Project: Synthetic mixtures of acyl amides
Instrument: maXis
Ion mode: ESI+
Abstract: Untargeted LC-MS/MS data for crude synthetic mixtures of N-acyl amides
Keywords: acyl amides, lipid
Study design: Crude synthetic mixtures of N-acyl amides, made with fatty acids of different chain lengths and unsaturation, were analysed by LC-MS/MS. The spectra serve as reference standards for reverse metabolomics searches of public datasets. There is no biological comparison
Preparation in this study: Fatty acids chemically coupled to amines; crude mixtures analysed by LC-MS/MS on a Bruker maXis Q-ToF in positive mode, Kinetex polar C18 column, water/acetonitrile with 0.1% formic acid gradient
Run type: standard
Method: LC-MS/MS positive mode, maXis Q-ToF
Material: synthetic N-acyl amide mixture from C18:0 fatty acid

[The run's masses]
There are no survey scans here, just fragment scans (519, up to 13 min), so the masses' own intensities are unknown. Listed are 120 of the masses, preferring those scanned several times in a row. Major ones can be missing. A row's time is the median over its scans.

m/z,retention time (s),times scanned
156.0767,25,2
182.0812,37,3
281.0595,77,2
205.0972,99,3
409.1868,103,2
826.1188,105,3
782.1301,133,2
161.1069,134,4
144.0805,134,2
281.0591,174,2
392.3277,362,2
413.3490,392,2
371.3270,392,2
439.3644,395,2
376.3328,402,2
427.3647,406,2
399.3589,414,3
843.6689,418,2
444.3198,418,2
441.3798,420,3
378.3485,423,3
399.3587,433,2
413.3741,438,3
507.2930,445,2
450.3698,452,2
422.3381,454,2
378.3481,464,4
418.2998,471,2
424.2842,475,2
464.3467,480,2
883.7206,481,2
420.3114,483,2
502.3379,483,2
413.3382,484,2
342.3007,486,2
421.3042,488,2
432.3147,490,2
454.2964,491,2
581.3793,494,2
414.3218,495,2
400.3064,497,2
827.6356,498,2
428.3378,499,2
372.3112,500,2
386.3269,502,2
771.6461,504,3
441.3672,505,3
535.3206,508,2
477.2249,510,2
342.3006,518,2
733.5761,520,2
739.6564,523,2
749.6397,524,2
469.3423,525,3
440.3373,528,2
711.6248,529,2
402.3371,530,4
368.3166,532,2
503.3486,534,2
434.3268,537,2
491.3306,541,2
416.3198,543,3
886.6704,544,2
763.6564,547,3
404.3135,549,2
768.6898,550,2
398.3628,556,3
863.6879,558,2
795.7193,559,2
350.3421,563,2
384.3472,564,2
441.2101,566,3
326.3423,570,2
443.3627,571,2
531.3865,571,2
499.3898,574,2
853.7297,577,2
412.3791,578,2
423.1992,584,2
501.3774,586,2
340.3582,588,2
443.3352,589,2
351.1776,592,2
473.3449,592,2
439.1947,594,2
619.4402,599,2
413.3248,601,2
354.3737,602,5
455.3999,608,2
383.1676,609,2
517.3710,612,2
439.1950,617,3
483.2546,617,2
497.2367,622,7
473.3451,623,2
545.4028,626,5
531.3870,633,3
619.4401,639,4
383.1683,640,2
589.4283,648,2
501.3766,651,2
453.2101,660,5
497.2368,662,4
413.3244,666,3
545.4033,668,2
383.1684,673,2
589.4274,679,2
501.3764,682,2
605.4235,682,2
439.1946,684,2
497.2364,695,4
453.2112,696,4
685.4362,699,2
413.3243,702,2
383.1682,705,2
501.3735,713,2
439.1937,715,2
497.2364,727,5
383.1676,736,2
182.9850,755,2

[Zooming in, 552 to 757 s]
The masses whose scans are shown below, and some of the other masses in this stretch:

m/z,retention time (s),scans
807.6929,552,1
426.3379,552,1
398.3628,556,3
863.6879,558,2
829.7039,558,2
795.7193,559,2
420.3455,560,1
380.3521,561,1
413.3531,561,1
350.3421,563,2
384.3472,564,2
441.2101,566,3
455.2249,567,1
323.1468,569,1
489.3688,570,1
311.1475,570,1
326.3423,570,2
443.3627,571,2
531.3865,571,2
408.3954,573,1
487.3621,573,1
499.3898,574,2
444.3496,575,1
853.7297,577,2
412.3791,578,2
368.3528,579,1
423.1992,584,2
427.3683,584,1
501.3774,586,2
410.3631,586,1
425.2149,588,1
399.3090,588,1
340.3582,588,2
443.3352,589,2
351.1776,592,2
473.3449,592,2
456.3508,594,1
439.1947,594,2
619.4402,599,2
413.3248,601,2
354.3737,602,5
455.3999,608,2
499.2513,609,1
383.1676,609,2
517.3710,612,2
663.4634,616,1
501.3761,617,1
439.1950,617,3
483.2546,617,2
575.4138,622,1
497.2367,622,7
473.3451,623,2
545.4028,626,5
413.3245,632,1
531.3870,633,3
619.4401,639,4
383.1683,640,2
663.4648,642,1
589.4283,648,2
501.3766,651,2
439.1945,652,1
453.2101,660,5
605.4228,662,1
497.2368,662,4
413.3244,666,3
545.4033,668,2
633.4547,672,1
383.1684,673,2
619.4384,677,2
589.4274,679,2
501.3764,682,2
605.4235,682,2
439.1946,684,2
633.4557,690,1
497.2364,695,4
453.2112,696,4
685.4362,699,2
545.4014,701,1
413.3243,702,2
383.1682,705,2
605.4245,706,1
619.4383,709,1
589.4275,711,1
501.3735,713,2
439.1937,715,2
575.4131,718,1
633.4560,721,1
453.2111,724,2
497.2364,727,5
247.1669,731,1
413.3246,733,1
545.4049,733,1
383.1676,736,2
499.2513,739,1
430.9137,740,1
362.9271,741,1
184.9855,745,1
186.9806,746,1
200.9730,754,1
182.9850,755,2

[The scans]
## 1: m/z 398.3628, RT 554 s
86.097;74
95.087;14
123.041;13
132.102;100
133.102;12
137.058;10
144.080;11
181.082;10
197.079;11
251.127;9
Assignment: Best ion formula, uncertain: C24H48NO3+. This scan alone may not settle the call. Estimated probability 0.86.
Structure candidates for C24H47NO3 [M+H]+, most likely first: octadecyl 4-acetamidobutanoate, CCCCCCCCCCCCCCCCCCOC(=O)CCCNC(C)=O, p=7%; GABA-C20:0, CCCCCCCCCCCCCCCCCCCC(=O)NCCCC(=O)O (in silico), p=3%; other, p=90%
Peak assignments: 86.097 = C5H12N+; 132.102 = C6H14NO2+

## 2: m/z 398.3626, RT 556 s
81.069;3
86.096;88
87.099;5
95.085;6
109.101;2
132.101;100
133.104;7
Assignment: C24H47NO3, [M+H]+, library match (level 2). SMILES CCCCCCCCCCCCCCCCCC(=O)NC(CC(C)C)C(=O)O Chain isomers are possible.
Peak assignments: 81.069 = C6H9+; 86.096 = C5H12N+; 95.085 = C7H11+; 109.101 = C8H13+; 132.101 = C6H14NO2+

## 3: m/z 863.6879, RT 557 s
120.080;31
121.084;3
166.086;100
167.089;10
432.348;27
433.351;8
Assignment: Tentatively N-Stearoyl phenylalanine, CCCCCCCCCCCCCCCCCC(=O)NC(Cc1ccccc1)C(=O)O or a related isomer (C27H45NO3, [2M+H]+). Another ion of the same compound would help confirm this. Estimated probability 0.51.
Peak assignments: 120.080 = C8H10N+; 166.086 = C9H12NO2+; 432.348 = C30H44N2+•

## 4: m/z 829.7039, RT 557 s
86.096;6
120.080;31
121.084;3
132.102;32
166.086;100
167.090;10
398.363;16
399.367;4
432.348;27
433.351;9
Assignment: By mass alone: 166.086 C9H12NO2+, 132.102 C6H14NO2+, 120.080 C8H10N+, 86.096 C5H12N+. Often a marker: 120.080 (phenylalanine immonium); isomers are possible. No confident formula. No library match.

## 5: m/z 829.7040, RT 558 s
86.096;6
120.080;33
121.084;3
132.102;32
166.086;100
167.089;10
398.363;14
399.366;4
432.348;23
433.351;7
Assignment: By mass alone: 166.086 C9H12NO2+, 132.102 C6H14NO2+, 120.080 C8H10N+, 86.096 C5H12N+. Often a marker: 120.080 (phenylalanine immonium); isomers are possible. No confident formula. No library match.

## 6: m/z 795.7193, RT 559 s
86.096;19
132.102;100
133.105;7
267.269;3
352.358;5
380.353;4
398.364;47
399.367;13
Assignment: Elutes with scan 2, and together they fit one molecule, C24H47NO3, as [M+H]+ there and [2M+H]+ here. So this ion is probably C48H95N2O6+.
Peak assignments: 86.096 = C5H12N+; 132.102 = C6H14NO2+; 398.364 = C27H46N2+•

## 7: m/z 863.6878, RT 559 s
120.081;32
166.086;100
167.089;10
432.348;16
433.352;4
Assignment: Tentatively N-Stearoyl phenylalanine, CCCCCCCCCCCCCCCCCC(=O)NC(Cc1ccccc1)C(=O)O or a related isomer (C27H45NO3, [2M+H]+). Another ion of the same compound would help confirm this. Estimated probability 0.57.
Peak assignments: 120.081 = C8H10N+; 166.086 = C9H12NO2+; 432.348 = C27H46NO3+

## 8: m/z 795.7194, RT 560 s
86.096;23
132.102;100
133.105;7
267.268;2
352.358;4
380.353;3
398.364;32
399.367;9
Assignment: Elutes with scan 2, and the two masses fit one molecule, C24H47NO3, as [M+H]+ there and [2M+H]+ here. The ion is then C48H95N2O6+.
Peak assignments: 86.096 = C5H12N+; 132.102 = C6H14NO2+; 398.364 = C27H46N2+•

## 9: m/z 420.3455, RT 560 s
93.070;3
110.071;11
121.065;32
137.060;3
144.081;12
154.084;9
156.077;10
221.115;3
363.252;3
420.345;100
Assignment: Appears at about the same time as scan 2, and together they fit one molecule, C24H47NO3, as [M+H]+ there and [M+Na]+ here. The ion is then C24H47NNaO3+.
Peak assignments: 93.070 = C7H9+; 121.065 = C8H9O+; 137.060 = C8H9O2+; 420.345 = C24H47NNaO3+ precursor

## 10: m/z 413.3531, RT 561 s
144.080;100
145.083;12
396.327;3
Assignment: Likely formula C27H44N2O ([M+H]+, ion C27H45N2O+). Estimated probability 0.94.
Structure candidates for C27H44N2O [M+H]+, most likely first: Heptadecanoic acid tryptamide, CCCCCCCCCCCCCCCCC(=O)NCCc1c[nH]c2ccccc12, p=17%; other, p=83%
Peak assignments: 144.080 = C10H10N+

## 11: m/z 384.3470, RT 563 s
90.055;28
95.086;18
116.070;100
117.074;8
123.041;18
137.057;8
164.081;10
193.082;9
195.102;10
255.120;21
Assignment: Tentatively N-Stearoyl valine, CCCCCCCCCCCCCCCCCC(=O)NC(C(=O)O)C(C)C or a related isomer (C23H45NO3, [M+H]+). Estimated probability 0.52.
Peak assignments: 90.055 = C3H8NO2+; 116.070 = C5H10NO2+

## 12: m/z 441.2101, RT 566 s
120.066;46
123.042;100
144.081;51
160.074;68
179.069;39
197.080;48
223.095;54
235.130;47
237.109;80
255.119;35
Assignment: No confident formula. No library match.

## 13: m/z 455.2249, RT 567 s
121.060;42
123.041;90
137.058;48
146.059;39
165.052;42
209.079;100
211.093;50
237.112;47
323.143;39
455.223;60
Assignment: No confident formula. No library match.

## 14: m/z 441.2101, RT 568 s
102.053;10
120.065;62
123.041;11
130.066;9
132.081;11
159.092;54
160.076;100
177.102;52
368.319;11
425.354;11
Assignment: By mass alone: 159.092 C10H11N2+, 132.081 C9H10N+, 120.065 C4H10NO3+. Often a marker: 159.092 (tryptophan immonium); isomers are possible. No confident formula. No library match.

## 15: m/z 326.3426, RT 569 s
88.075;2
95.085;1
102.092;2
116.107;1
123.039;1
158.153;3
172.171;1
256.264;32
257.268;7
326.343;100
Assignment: Candidate ion formulas, none certain: C21H44NO+ 0.79. Top candidate: [M+H]+ of C21H43NO. Under C21H44NO+: assigned ions: 256.264 C16H34NO+, 158.153 C9H20NO+, 116.107 C6H14NO+, 102.092 C5H12NO+, 88.075 C4H10NO+. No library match.

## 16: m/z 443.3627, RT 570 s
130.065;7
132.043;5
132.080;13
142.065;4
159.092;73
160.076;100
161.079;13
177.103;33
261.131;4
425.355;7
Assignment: Tentatively C18 0 N-Acyl Serotonin, CCCCCCCCCCCCCCCCCC(=O)NCCc1c[nH]c2ccc(O)cc12 or a related isomer (C28H46N2O2, [M+H]+). Estimated probability 0.61.
Peak assignments: 130.065 = C9H8N+; 132.080 = C9H10N+; 142.065 = C10H8N+; 159.092 = C10H11N2+; 160.076 = C10H10NO+; 177.103 = C10H13N2O+

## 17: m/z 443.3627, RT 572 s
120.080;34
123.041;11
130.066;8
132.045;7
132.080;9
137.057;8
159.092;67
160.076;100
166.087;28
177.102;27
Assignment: By mass alone: 132.080 C9H10N+, 120.080 C8H10N+. Often a marker: 120.080 (phenylalanine immonium); isomers are possible. No confident formula. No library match.

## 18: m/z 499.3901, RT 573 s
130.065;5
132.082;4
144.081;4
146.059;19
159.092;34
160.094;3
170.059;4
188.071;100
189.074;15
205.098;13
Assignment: C31H50N2O3, [M+H]+, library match (level 2). SMILES CCCCCCCCCCCCCCCCCCCC(=O)NC(Cc1c[nH]c2ccccc12)C(=O)O The spectrum does not place double bonds or branches.
Peak assignments: 130.065 = C9H8N+; 144.081 = C10H10N+; 146.059 = C9H8NO+; 159.092 = C10H11N2+; 170.059 = C11H8NO+; 188.071 = C11H10NO2+; 205.098 = C11H13N2O2+

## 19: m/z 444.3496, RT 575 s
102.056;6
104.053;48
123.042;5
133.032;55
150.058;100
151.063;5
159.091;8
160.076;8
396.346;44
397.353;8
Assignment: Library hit: CCCCCCCCCCCCCCCCCCCC(=O)NC(CCSC)C(=O)O; C25H49NO3S; [M+H]+. The spectrum does not place double bonds or branches.
Peak assignments: 102.056 = C4H8NO2+; 104.053 = C4H10NS+; 133.032 = C5H9O2S+; 150.058 = C5H12NO2S+; 396.346 = C24H46NO3+ (loss of CH4S)

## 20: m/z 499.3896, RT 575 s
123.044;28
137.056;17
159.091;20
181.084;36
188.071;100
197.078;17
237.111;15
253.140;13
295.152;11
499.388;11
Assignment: Likely formula C31H50N2O3 ([M+H]+, ion C31H51N2O3+). Estimated probability 0.83.
Peak assignments: 159.091 = C10H11N2+; 188.071 = C11H10NO2+; 499.388 = C31H51N2O3+ precursor

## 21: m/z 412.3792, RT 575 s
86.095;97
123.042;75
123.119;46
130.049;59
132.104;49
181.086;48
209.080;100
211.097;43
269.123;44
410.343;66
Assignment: Ion formula C25H50NO3+; adduct and structure open. This scan alone may not settle the call. Some main peaks are unassigned, so the spectrum may be mixed.

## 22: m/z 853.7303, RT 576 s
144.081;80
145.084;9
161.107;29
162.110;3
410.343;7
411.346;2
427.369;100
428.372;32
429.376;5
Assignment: The ion at 427.369 would be the monomer if this is a proton-bound dimer. By mass alone: 161.107 C10H13N2+, 144.081 C10H10N+. No confident formula. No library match.

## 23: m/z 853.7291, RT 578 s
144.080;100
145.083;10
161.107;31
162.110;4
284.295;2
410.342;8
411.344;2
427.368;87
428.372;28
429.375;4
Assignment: The ion at 427.368 would be the monomer if this is a proton-bound dimer. By mass alone: 161.107 C10H13N2+, 144.080 C10H10N+. No confident formula. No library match.

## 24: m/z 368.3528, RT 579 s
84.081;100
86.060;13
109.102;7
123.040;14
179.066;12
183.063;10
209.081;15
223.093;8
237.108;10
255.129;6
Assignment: Ion formula C23H46NO2+; adduct and structure open. Estimated probability 0.98.
Peak assignments: 84.081 = C5H10N+; 86.060 = C4H8NO+; 109.102 = C8H13+

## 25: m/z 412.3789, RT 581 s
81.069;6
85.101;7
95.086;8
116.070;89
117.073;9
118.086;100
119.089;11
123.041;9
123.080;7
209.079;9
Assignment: Likely formula C25H49NO3 ([M+H]+, ion C25H50NO3+). Estimated probability 0.99.
Structure candidates for C25H49NO3 [M+H]+, most likely first: Val-C20:0, CCCCCCCCCCCCCCCCCCCC(=O)NC(C(=O)O)C(C)C (in silico), p=11%; other, p=89%
Peak assignments: 81.069 = C6H9+; 85.101 = C6H13+; 95.086 = C7H11+; 116.070 = C5H10NO2+; 118.086 = C5H12NO2+; 123.080 = C8H11O+

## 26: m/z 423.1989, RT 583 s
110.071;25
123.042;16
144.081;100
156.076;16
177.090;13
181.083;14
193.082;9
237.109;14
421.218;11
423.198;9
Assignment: Best ion formula, uncertain: C20H32NaO8+. This scan alone may not settle the call. Some main peaks are unassigned, so the spectrum may be mixed.

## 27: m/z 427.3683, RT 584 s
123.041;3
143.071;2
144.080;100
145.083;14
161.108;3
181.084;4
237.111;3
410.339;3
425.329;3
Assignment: [M+H]+ of Tryptamide 426.4 (C28H46N2O); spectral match. CCCCCCCCCCCCCCCCCC(=O)NCCc1c[nH]c2ccccc12 Branching and double-bond position are not determined by this spectrum.
Peak assignments: 144.080 = C10H10N+; 161.108 = C10H13N2+; 410.339 = C28H44NO+ (loss of NH3)

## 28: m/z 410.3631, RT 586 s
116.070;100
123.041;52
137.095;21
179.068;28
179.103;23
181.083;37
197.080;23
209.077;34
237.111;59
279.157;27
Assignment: Likely formula C25H47NO3 ([M+H]+, ion C25H48NO3+). Some main peaks are unassigned, so the spectrum may be mixed.

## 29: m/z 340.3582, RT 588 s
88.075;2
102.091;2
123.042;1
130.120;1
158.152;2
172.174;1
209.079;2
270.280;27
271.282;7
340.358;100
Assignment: Ion formula C22H46NO+; adduct and structure open. This scan alone may not settle the call.

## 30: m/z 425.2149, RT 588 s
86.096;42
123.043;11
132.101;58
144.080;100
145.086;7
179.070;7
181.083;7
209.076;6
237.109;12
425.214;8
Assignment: By mass alone: 144.080 C10H10N+, 132.101 C6H14NO2+, 86.096 C5H12N+. Often a marker: 86.096 (leucine or isoleucine immonium); isomers are possible. No confident formula. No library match.

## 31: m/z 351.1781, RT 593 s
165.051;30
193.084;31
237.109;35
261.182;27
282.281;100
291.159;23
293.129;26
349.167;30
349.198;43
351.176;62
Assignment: Best ion formula, uncertain: C17H28NaO6+. The call may need more than this one scan.

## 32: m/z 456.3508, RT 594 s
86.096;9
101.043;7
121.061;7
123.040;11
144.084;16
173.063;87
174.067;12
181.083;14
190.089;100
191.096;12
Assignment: Best ion formula, uncertain: C26H50NO3S+. Estimated probability 0.54.
Peak assignments: 86.096 = C5H12N+; 144.084 = C7H14NS+; 173.063 = C8H13O2S+; 190.089 = C8H16NO2S+

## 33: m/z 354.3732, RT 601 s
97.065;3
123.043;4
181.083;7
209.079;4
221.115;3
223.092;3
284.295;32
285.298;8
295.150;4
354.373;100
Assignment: Likely formula C23H47NO ([M+H]+, ion C23H48NO+). Estimated probability 0.94.
Peak assignments: 97.065 = C6H9O+; 284.295 = C18H38NO+ (loss of C5H10); 354.373 = C23H48NO+ precursor

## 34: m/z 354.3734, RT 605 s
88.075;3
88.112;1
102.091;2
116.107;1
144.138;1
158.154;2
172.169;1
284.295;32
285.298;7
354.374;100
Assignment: Ion formula C23H48NO+; adduct and structure open.

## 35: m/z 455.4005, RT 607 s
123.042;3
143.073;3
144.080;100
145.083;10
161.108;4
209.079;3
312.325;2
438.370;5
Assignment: Level 2: tryptamine-C20:0 | C30H50N2O | [M+H]+ | CCCCCCCCCCCCCCCCCCCC(=O)NCCc1c[nH]c2ccccc12 Chain, branch and double-bond positions are not determined.
Peak assignments: 144.080 = C10H10N+; 161.108 = C10H13N2+; 312.325 = C20H42NO+; 438.370 = C30H48NO+ (loss of NH3)

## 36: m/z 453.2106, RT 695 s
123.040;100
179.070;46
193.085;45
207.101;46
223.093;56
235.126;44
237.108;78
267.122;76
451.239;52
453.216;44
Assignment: Likely formula C21H34O9 ([M+Na]+, ion C21H34NaO9+). Estimated probability 0.71.
Peak assignments: 179.070 = C10H11O3+; 193.085 = C11H13O3+; 207.101 = C12H15O3+; 223.093 = C10H16NaO4+; 267.122 = C14H19O5+

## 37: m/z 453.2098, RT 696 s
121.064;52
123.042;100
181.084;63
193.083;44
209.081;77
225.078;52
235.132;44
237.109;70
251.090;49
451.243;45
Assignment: Best ion formula, uncertain: C21H34NaO9+. This scan alone may not settle the call. Estimated probability 0.77.
Peak assignments: 121.064 = C8H9O+; 193.083 = C9H14NaO3+; 209.081 = C11H13O4+; 235.132 = C14H19O3+; 237.109 = C11H18NaO4+

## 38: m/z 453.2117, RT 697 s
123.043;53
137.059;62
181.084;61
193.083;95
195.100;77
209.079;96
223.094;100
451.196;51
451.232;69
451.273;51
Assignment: Best ion formula, uncertain: C21H34NaO9+. This scan alone may not settle the call. Estimated probability 0.69.
Peak assignments: 137.059 = C8H9O2+; 181.084 = C8H14NaO3+; 193.083 = C9H14NaO3+; 195.100 = C9H16NaO3+; 209.079 = C9H14NaO4+; 223.094 = C10H16NaO4+

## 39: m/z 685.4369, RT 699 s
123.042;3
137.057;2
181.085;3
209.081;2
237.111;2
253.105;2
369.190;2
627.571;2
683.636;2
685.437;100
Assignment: Ion formula C42H63NaO4P+; adduct and structure open. Another ion of the same compound would help confirm this.

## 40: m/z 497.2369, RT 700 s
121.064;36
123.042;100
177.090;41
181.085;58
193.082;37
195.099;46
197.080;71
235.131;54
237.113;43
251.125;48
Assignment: Likely formula C23H38O10 ([M+Na]+, ion C23H38NaO10+). This scan alone may not settle the call. Estimated probability 0.84.
Peak assignments: 121.064 = C8H9O+; 177.090 = C11H13O2+; 181.085 = C10H13O3+; 195.099 = C9H16NaO3+; 197.080 = C10H13O4+; 251.125 = C12H20NaO4+

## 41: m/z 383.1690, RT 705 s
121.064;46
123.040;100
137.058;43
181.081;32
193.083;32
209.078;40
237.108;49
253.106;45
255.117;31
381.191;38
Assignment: Best ion formula, uncertain: C17H28NaO8+. This scan alone may not settle the call.

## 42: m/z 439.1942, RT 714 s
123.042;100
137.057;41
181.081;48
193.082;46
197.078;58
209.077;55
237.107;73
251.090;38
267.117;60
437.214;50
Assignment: No confident formula. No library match.

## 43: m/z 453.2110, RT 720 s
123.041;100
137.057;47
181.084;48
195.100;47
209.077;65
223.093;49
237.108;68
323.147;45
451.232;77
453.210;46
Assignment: Best ion formula, uncertain: C21H34NaO9+. This scan alone may not settle the call. Estimated probability 0.78.
Peak assignments: 137.057 = C6H10NaO2+; 181.084 = C8H14NaO3+; 209.077 = C9H14NaO4+; 223.093 = C10H16NaO4+; 323.147 = C15H24NaO6+; 453.210 = C21H34NaO9+ precursor

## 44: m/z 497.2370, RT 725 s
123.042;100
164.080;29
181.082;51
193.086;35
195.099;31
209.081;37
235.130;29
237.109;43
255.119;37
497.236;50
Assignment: Likely formula C23H38O10 ([M+Na]+, ion C23H38NaO10+). This scan alone may not settle the call. Estimated probability 0.84.
Peak assignments: 181.082 = C8H14NaO3+; 193.086 = C11H13O3+; 195.099 = C9H16NaO3+; 209.081 = C11H13O4+; 235.130 = C12H20NaO3+; 237.109 = C11H18NaO4+; 497.236 = C23H38NaO10+ precursor

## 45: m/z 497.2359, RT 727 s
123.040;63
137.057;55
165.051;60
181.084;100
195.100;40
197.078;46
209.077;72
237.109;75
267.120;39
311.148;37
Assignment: Likely formula C23H38O10 ([M+Na]+, ion C23H38NaO10+). This scan alone may not settle the call. Estimated probability 0.84.
Peak assignments: 137.057 = C6H10NaO2+; 181.084 = C8H14NaO3+; 195.100 = C11H15O3+; 197.078 = C8H14NaO4+; 209.077 = C9H14NaO4+; 237.109 = C11H18NaO4+; 267.120 = C12H20NaO5+; 311.148 = C16H23O6+

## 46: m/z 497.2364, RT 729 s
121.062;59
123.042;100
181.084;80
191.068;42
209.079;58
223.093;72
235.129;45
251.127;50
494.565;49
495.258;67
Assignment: Likely formula C23H38O10 ([M+Na]+, ion C23H38NaO10+). This scan alone may not settle the call. Estimated probability 0.76.
Peak assignments: 121.062 = C6H10NaO+; 191.068 = C9H12NaO3+; 209.079 = C9H14NaO4+; 223.093 = C10H16NaO4+; 235.129 = C12H20NaO3+; 251.127 = C14H19O4+

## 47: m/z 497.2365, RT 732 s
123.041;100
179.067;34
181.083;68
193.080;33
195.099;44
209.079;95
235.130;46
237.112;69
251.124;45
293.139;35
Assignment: Best ion formula, uncertain: C23H38NaO10+. Estimated probability 0.67.
Peak assignments: 179.067 = C8H12NaO3+; 181.083 = C8H14NaO3+; 195.099 = C9H16NaO3+; 209.079 = C9H14NaO4+; 235.130 = C12H20NaO3+; 237.112 = C13H17O4+; 251.124 = C12H20NaO4+

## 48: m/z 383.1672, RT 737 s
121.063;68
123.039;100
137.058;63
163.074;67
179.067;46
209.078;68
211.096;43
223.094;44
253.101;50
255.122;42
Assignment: Best ion formula, uncertain: C17H28NaO8+. This scan alone may not settle the call.

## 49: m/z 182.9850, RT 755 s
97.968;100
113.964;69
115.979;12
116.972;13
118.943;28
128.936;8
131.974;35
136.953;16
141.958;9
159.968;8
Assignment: Reads as inorganic or metal-containing ion. Estimated probability 0.80.

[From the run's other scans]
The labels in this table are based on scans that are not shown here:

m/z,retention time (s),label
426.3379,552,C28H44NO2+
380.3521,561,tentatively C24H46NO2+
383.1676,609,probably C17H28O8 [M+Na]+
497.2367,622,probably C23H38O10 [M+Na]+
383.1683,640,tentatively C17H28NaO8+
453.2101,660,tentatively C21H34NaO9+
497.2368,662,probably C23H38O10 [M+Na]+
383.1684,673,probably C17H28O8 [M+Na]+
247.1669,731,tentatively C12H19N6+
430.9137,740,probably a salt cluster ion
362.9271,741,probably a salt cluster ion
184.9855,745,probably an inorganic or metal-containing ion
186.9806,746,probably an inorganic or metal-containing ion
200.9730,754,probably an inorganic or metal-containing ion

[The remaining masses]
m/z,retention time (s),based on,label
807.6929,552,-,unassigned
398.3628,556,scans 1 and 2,"putatively CCCCCCCCCCCCCCCCCC(=O)NC(CC(C)C)C(=O)O or an isomer, C24H47NO3 [M+H]+"
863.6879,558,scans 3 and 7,"tentatively N-Stearoyl phenylalanine or an isomer, C27H45NO3 [2M+H]+"
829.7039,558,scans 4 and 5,unassigned
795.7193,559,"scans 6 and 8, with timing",probably [2M+H]+ of the molecule that gives 398.3628 (putatively CCCCCCCCCCCCCCCCCC(=O)NC(CC(C)C)C(=O)O or an isomer)
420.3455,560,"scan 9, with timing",probably [M+Na]+ of the molecule that gives 398.3628 (putatively CCCCCCCCCCCCCCCCCC(=O)NC(CC(C)C)C(=O)O or an isomer)
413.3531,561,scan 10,probably C27H44N2O [M+H]+
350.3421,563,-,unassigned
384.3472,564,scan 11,"tentatively N-Stearoyl valine or an isomer, C23H45NO3 [M+H]+"
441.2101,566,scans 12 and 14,unassigned
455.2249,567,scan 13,unassigned
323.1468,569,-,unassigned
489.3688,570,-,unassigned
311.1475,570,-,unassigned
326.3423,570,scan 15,unassigned
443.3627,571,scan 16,"tentatively C18 0 N-Acyl Serotonin or an isomer, C28H46N2O2 [M+H]+"
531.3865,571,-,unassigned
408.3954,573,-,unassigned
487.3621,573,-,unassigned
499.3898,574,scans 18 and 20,"putatively CCCCCCCCCCCCCCCCCCCC(=O)NC(Cc1c[nH]c2ccccc12)C(=O)O or an isomer, C31H50N2O3 [M+H]+"
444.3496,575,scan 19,"putatively CCCCCCCCCCCCCCCCCCCC(=O)NC(CCSC)C(=O)O or an isomer, C25H49NO3S [M+H]+"
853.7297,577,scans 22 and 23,unassigned
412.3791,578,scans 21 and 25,probably C25H49NO3 [M+H]+
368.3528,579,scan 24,C23H46NO2+
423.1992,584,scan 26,tentatively C20H32NaO8+ (the spectrum may be mixed)
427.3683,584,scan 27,"putatively Tryptamide 426.4 or an isomer, C28H46N2O [M+H]+"
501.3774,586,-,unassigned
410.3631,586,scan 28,probably C25H47NO3 [M+H]+ (the spectrum may be mixed)
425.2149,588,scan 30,unassigned
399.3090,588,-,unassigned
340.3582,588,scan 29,probably C22H46NO+
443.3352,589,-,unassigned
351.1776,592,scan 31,tentatively C17H28NaO6+
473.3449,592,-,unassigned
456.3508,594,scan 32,tentatively C26H50NO3S+
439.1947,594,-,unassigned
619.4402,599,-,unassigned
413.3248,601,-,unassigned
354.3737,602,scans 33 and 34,probably C23H47NO [M+H]+
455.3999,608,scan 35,"putatively tryptamine-C20:0 or an isomer, C30H50N2O [M+H]+"
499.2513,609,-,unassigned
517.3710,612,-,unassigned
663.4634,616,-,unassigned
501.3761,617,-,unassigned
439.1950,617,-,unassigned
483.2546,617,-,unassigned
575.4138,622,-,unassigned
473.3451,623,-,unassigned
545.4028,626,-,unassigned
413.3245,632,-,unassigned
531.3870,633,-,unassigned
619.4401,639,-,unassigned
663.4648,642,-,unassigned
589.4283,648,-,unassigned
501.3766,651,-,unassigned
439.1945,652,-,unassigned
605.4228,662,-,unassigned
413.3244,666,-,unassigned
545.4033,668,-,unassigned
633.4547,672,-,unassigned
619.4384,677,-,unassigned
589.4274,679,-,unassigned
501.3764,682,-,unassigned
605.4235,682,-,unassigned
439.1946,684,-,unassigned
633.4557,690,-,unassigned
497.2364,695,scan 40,probably C23H38O10 [M+Na]+
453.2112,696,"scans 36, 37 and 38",probably C21H34O9 [M+Na]+
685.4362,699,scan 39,probably C42H63NaO4P+
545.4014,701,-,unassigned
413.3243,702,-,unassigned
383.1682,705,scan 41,tentatively C17H28NaO8+
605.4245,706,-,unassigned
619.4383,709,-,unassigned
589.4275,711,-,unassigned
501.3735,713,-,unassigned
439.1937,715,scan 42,unassigned
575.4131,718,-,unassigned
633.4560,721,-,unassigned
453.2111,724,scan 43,tentatively C21H34NaO9+
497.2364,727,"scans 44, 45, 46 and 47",probably C23H38O10 [M+Na]+
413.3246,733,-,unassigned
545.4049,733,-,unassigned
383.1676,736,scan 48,tentatively C17H28NaO8+
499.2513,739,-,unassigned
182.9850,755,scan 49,probably an inorganic or metal-containing ion

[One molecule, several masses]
- At 556 s, 3 masses probably come from one molecule, putatively CCCCCCCCCCCCCCCCCC(=O)NC(CC(C)C)C(=O)O or an isomer (C24H47NO3): 398.3628 [M+H]+, 420.3455 [M+Na]+ and 795.7193 [2M+H]+.